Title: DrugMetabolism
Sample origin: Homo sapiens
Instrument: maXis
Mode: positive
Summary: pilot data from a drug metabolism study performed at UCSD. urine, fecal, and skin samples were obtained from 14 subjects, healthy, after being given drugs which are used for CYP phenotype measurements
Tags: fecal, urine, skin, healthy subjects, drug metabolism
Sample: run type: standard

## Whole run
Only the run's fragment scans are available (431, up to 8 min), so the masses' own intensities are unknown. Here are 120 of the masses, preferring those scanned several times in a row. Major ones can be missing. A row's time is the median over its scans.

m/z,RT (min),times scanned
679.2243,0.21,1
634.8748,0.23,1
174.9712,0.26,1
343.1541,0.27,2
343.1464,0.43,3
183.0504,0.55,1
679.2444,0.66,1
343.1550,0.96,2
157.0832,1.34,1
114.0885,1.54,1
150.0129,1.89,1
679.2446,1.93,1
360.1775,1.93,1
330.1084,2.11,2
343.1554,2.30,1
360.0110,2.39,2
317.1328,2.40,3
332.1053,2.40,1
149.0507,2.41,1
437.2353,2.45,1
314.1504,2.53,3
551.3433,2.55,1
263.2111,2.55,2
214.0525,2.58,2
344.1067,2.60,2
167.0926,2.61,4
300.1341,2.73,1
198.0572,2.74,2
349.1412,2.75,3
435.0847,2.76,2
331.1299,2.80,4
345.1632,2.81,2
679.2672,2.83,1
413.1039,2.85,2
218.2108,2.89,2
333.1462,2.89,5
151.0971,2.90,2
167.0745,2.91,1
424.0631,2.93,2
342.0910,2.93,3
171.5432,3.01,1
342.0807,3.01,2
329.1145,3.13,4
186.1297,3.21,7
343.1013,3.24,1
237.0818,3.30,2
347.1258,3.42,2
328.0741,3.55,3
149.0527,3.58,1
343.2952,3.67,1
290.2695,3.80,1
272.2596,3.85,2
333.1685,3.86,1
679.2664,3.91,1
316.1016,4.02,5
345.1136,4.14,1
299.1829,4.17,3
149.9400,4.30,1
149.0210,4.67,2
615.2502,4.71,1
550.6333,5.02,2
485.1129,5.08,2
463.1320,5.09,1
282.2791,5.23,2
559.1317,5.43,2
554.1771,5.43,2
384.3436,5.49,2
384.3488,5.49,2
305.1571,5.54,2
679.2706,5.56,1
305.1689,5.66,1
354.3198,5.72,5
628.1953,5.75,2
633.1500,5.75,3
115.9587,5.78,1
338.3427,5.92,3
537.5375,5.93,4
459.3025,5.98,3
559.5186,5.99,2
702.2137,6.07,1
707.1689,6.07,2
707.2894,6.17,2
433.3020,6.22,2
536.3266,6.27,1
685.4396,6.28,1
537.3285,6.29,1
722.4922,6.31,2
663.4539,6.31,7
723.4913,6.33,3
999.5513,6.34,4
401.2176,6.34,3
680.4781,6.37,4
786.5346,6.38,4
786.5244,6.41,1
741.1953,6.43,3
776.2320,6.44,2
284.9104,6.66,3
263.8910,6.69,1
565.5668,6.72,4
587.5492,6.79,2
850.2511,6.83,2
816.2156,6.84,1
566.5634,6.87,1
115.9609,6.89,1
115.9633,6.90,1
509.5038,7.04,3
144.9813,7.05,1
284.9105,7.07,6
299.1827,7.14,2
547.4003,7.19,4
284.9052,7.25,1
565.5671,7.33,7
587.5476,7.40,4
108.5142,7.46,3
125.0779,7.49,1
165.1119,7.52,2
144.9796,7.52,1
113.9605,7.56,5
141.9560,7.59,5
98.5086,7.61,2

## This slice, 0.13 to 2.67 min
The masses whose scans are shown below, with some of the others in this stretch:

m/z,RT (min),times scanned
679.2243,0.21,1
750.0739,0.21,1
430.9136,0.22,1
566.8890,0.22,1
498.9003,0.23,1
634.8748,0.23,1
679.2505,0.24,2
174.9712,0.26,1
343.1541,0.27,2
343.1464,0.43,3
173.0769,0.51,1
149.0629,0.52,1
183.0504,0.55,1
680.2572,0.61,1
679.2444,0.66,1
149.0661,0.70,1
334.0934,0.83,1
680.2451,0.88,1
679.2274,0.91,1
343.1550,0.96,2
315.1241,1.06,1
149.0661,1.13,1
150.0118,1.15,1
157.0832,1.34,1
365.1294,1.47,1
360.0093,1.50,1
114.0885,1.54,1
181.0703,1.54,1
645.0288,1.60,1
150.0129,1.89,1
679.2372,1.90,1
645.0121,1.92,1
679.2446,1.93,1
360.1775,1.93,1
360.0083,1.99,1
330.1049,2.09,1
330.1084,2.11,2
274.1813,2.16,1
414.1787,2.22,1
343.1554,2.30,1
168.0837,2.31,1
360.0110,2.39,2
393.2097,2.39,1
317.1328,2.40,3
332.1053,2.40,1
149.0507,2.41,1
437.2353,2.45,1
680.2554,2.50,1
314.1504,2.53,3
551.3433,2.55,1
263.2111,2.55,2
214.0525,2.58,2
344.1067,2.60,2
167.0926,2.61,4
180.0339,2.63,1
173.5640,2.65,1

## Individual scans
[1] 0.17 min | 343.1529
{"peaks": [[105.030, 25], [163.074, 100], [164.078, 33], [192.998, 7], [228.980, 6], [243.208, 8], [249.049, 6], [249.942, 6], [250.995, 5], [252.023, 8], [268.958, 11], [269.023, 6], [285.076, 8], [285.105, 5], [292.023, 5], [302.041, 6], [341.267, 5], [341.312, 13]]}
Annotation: [M+H]+ of C20H22O5; probably Di(propylene glycol) dibenzoate, CC(COCC(C)OC(=O)c1ccccc1)OC(=O)c1ccccc1 or a near isomer. This scan alone may not settle the call.
Possible structures for C20H22O5 [M+H]+ (probability): Di(propylene glycol) dibenzoate, CC(COCC(C)OC(=O)c1ccccc1)OC(=O)c1ccccc1 (42%); 3-(3-benzoyloxypropoxy)propyl benzoate, O=C(OCCCOCCCOC(=O)c1ccccc1)c1ccccc1 (5%); 2-(2-benzoyloxypropoxy)propyl benzoate, CC(COC(=O)c1ccccc1)OCC(C)OC(=O)c1ccccc1 (4%); none of these (49%)
Peak assignments: 163.074 C10H11O2+; 285.076 C16H13O5+ (loss of C4H10)

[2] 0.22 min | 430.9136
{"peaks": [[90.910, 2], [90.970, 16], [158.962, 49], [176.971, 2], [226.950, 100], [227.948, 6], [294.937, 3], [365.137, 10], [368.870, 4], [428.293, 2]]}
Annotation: Reads as salt cluster ion. This scan alone may not settle the call.

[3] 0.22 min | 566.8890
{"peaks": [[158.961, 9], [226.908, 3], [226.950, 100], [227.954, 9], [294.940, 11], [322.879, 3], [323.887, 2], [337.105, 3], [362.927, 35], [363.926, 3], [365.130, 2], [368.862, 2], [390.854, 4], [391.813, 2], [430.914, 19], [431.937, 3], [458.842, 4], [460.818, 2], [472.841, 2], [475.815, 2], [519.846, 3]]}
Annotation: Reads as salt cluster ion.

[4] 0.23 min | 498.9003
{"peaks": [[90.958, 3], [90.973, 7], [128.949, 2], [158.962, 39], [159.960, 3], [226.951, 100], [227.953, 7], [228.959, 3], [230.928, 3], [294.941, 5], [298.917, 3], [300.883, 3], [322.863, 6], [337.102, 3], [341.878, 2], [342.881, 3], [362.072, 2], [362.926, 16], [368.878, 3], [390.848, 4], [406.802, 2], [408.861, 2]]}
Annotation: Reads as salt cluster ion.

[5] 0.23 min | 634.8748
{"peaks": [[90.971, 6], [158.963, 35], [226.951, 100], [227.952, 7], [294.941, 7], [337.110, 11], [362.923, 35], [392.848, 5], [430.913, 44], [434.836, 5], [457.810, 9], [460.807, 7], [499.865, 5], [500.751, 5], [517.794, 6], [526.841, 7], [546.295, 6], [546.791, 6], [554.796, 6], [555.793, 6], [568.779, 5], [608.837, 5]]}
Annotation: Reads as salt cluster ion. This scan alone may not settle the call.

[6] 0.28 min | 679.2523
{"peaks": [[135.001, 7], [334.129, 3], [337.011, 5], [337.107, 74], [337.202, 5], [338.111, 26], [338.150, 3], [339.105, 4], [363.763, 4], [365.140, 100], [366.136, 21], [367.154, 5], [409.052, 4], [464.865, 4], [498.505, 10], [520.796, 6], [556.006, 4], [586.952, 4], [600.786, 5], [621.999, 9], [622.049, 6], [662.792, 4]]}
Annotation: Candidate ion formulas, none certain: C40H39O10+, score 0.20. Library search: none.

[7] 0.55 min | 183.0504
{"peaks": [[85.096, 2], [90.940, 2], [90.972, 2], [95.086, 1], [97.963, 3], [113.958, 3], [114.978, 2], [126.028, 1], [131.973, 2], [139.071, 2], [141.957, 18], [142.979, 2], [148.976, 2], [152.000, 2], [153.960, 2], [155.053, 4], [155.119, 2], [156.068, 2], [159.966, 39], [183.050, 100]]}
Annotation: Reads as inorganic or metal-containing ion.

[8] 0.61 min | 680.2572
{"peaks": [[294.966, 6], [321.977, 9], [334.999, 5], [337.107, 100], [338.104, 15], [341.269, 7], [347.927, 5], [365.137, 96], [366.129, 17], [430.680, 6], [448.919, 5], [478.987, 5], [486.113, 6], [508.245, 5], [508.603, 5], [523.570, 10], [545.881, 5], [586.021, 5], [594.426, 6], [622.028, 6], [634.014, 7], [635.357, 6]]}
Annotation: Candidate ion formulas, none certain: C32H42NO15+, score 0.12. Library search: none.

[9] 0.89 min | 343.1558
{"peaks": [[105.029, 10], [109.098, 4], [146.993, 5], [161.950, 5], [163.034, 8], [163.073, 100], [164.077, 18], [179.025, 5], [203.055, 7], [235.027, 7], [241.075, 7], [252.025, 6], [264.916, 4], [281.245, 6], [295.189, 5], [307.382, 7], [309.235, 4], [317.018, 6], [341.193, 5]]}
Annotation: [M+H]+ of C20H22O5; best candidate, uncertain: Di(propylene glycol) dibenzoate, CC(COCC(C)OC(=O)c1ccccc1)OC(=O)c1ccccc1. Likely class: Benzene and substituted derivatives. This scan alone may not settle the call.
Possible structures for C20H22O5 [M+H]+ (probability): Di(propylene glycol) dibenzoate, CC(COCC(C)OC(=O)c1ccccc1)OC(=O)c1ccccc1 (57%); 2-(2-benzoyloxypropoxy)propyl benzoate, CC(COC(=O)c1ccccc1)OCC(C)OC(=O)c1ccccc1 (10%); 3-(3-benzoyloxypropoxy)propyl benzoate, O=C(OCCCOCCCOC(=O)c1ccccc1)c1ccccc1 (9%); 2-(1-benzoyloxypropan-2-yloxy)propyl benzoate, CC(COC(=O)c1ccccc1)OC(C)COC(=O)c1ccccc1 (8%); none of these (16%)
Peak assignments: 163.073 C10H11O2+

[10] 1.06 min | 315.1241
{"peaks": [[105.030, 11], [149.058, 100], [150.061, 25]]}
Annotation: Likely Diethylene glycol dibenzoate, O=C(OCCOCCOC(=O)c1ccccc1)c1ccccc1 (C18H18O5, [M+H]+).
Possible structures for C18H18O5 [M+H]+ (probability): Diethylene glycol dibenzoate, O=C(OCCOCCOC(=O)c1ccccc1)c1ccccc1 (89%); none of these (11%)
Peak assignments: 149.058 C9H9O2+

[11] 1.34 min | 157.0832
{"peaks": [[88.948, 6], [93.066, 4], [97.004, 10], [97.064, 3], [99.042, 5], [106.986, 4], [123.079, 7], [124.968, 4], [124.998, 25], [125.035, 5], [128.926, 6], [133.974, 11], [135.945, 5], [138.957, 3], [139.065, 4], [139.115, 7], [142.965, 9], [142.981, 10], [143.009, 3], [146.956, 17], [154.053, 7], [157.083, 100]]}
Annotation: Composition C6H14NaO3+; not identified further. Another ion of the same compound would help confirm this.

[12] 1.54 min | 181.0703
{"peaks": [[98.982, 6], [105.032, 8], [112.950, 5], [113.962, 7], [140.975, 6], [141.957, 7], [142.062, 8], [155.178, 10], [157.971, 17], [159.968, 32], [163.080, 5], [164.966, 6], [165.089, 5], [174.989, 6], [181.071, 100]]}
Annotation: Composition C7H9N4O2+; not identified further. This scan alone may not settle the call.

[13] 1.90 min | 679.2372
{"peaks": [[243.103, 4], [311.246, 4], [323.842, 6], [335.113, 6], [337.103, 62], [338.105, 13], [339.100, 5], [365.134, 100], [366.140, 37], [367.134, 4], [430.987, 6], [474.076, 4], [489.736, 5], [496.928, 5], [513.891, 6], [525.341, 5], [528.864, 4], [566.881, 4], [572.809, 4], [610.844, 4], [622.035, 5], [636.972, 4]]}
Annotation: Candidate ion formulas, none certain: C36H39O13+, score 0.28. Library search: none.

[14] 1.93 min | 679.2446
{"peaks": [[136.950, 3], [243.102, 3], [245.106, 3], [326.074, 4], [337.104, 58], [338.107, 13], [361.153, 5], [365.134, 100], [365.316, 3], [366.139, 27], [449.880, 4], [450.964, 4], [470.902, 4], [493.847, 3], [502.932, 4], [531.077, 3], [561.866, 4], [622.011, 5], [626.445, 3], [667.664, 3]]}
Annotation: Formula: undetermined. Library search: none.

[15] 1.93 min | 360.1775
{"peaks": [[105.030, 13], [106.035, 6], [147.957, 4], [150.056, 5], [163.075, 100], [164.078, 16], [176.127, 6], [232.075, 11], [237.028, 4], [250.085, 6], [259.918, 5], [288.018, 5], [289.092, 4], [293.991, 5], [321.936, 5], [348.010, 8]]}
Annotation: Best ion formula, uncertain: C20H26NO5+. Another ion of the same compound would help confirm this.
Peak assignments: 163.075 C10H11O2+; 176.127 C8H18NO3+

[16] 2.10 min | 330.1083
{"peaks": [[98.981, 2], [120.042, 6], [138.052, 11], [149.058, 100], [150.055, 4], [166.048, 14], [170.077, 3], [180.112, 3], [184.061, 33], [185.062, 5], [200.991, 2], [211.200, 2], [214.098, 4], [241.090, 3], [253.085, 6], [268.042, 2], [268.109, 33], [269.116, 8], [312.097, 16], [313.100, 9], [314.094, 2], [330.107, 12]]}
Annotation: Neutral losses: H2O to 312.097. Candidate ion formulas, none certain: C16H16N3O5+, score 0.84. The first would be C16H15N3O5 as [M+H]+. Under C16H16N3O5+: assigned ions: 312.097 C16H14N3O4+, 268.109 C15H14N3O2+, 184.061 C8H10NO4+, 166.048 C8H8NO3+, 150.055 C8H8NO2+. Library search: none.

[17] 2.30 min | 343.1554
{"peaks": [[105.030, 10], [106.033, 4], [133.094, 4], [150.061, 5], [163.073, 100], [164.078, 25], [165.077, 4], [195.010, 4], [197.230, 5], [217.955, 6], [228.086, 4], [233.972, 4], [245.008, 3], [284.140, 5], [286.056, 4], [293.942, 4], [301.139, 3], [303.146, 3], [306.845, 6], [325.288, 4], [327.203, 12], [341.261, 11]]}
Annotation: Best ion formula, uncertain: C20H23O5+. This scan alone may not settle the call. Much of the strong signal is not assigned to this ion.

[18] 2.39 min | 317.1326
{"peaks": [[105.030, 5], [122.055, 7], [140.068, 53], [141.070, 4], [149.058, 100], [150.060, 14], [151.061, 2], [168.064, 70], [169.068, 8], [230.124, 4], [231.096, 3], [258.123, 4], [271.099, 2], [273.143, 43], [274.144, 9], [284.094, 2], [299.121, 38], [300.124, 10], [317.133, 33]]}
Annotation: Neutral losses: H2O to 299.121, CO2 to 273.143. Formula: undetermined. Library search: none.

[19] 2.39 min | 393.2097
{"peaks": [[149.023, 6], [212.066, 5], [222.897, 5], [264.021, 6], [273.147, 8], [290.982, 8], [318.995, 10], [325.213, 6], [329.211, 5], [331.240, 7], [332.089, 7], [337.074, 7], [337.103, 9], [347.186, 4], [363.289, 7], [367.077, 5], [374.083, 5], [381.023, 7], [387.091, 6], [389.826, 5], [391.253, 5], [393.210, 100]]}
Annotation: Best ion formula, uncertain: C16H34NaO9+. Another ion of the same compound would help confirm this.

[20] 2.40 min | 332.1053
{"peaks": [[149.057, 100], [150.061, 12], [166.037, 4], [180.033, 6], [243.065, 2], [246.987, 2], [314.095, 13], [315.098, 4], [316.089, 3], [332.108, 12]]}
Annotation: Ion C16H18N3O3S+, likely [M+H]+ of C16H17N3O3S; structure open.
Peak assignments: 314.095 C16H16N3O2S+ (loss of H2O); 332.108 precursor

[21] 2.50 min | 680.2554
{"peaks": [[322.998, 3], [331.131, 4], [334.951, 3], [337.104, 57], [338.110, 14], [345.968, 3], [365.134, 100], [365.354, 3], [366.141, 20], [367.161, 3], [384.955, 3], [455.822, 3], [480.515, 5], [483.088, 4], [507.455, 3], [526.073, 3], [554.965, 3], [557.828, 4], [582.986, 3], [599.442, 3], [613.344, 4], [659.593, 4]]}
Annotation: Candidate ion formulas, none certain: C32H42NO15+, score 0.16. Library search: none.

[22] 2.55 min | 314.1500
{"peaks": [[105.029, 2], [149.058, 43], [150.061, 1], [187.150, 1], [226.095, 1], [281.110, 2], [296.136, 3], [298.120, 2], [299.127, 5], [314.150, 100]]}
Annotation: Formula only (level 4): C17H19N3O3, [M+H]+.
Peak assignments: 149.058 C9H9O2+; 296.136 C17H18N3O2+ (loss of H2O); 314.150 precursor

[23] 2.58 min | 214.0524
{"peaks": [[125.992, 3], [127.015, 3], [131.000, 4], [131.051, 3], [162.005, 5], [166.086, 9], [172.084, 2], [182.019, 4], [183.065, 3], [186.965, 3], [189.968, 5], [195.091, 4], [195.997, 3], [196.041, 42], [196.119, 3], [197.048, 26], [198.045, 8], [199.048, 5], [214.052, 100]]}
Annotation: Best ion formula, uncertain: C9H12NO3S+. This scan alone may not settle the call.
Peak assignments: 131.051 C6H11OS+ (loss of C3HNO2); 166.086 C9H12NO2+ (loss of OS); 196.041 C9H10NO2S+ (loss of H2O); 214.052 precursor

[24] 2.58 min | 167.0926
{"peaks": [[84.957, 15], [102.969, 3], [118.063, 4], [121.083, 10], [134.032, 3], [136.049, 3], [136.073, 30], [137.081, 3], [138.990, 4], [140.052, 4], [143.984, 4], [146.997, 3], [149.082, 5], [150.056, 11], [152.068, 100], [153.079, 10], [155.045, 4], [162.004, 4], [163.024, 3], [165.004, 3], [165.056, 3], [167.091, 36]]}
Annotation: Candidate ion formulas, none certain: C7H11N4O+, score 0.43; C6H15O5+, score 0.23. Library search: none.

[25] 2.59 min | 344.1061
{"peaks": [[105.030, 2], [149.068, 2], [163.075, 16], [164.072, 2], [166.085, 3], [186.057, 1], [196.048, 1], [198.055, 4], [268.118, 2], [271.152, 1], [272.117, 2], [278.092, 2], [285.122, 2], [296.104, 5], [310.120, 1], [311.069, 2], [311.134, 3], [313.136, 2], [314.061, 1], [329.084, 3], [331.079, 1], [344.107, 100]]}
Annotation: [M+H-H2O]+ of C17H19N3O4S; best candidate, uncertain: 5-hydroxyomeprazole, COc1ccc2nc([S+]([O-])Cc3ncc(CO)c(OC)c3C)[nH]c2c1. This scan alone may not settle the call.
Possible structures for C17H19N3O4S [M+H-H2O]+ (probability): 5-hydroxyomeprazole, COc1ccc2nc([S+]([O-])Cc3ncc(CO)c(OC)c3C)[nH]c2c1 (54%); COc1ccc2nc([S+]([O-])Cc3c(C)c(OC)c(C)c[n+]3[O-])[nH]c2c1 (3%); none of these (43%)
Peak assignments: 105.030 C2H5N2O3+; 163.075 C10H11O2+; 166.085 C9H12NO2+; 186.057 C8H12NO2S+; 196.048 C11H6N3O+; 198.055 C12H8NO2+; 285.122 C16H17N2O3+ (loss of CHNS); 310.120 C17H16N3O3+ (loss of H2S); 314.061 C15H12N3O3S+ (loss of C2H6); 344.107 precursor

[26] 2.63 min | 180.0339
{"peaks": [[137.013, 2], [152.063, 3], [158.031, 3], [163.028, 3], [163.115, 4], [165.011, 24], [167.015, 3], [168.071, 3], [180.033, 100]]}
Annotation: Formula: undetermined. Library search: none.

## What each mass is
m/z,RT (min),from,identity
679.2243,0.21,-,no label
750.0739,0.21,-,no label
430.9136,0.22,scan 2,probably a salt cluster ion
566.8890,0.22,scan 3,probably a salt cluster ion
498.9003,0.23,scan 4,probably a salt cluster ion
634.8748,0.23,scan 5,probably a salt cluster ion
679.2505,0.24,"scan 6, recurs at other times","no label (perhaps background, or a peak's tail)"
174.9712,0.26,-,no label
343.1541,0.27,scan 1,"likely Di(propylene glycol) dibenzoate or an isomer, C20H22O5 [M+H]+, usually a lab contaminant"
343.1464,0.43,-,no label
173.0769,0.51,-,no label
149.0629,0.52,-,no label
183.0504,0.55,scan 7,probably an inorganic or metal-containing ion
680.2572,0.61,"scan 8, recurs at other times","no label (perhaps background, or a peak's tail)"
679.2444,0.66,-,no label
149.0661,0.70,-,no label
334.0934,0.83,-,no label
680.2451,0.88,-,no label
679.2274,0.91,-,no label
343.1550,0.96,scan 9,"tentatively Di(propylene glycol) dibenzoate, C20H22O5 [M+H]+, usually a lab contaminant"
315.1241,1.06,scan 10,"likely Diethylene glycol dibenzoate, C18H18O5 [M+H]+, usually a lab contaminant"
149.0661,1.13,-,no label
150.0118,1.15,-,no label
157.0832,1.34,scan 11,probably C6H14NaO3+
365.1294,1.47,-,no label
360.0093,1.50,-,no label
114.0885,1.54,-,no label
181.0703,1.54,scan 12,probably C7H9N4O2+
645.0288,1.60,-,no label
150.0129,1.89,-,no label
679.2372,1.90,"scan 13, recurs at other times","no label (perhaps background, or a peak's tail)"
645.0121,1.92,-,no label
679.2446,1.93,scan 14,no label
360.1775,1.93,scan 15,tentatively C20H26NO5+
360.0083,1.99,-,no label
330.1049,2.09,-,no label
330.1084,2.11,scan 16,no label
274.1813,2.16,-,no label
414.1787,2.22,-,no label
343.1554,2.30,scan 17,tentatively C20H23O5+ (the spectrum may be mixed)
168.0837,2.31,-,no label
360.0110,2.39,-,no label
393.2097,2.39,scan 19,tentatively C16H34NaO9+
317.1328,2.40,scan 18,no label
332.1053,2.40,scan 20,probably C16H17N3O3S [M+H]+
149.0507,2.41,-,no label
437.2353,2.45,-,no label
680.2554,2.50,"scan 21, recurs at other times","no label (perhaps background, or a peak's tail)"
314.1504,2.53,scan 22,probably C17H19N3O3 [M+H]+
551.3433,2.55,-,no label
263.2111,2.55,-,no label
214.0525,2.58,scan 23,tentatively C9H12NO3S+
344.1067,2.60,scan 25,"tentatively 5-hydroxyomeprazole, C17H19N3O4S [M+H-H2O]+"
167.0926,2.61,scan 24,no label
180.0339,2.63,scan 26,no label
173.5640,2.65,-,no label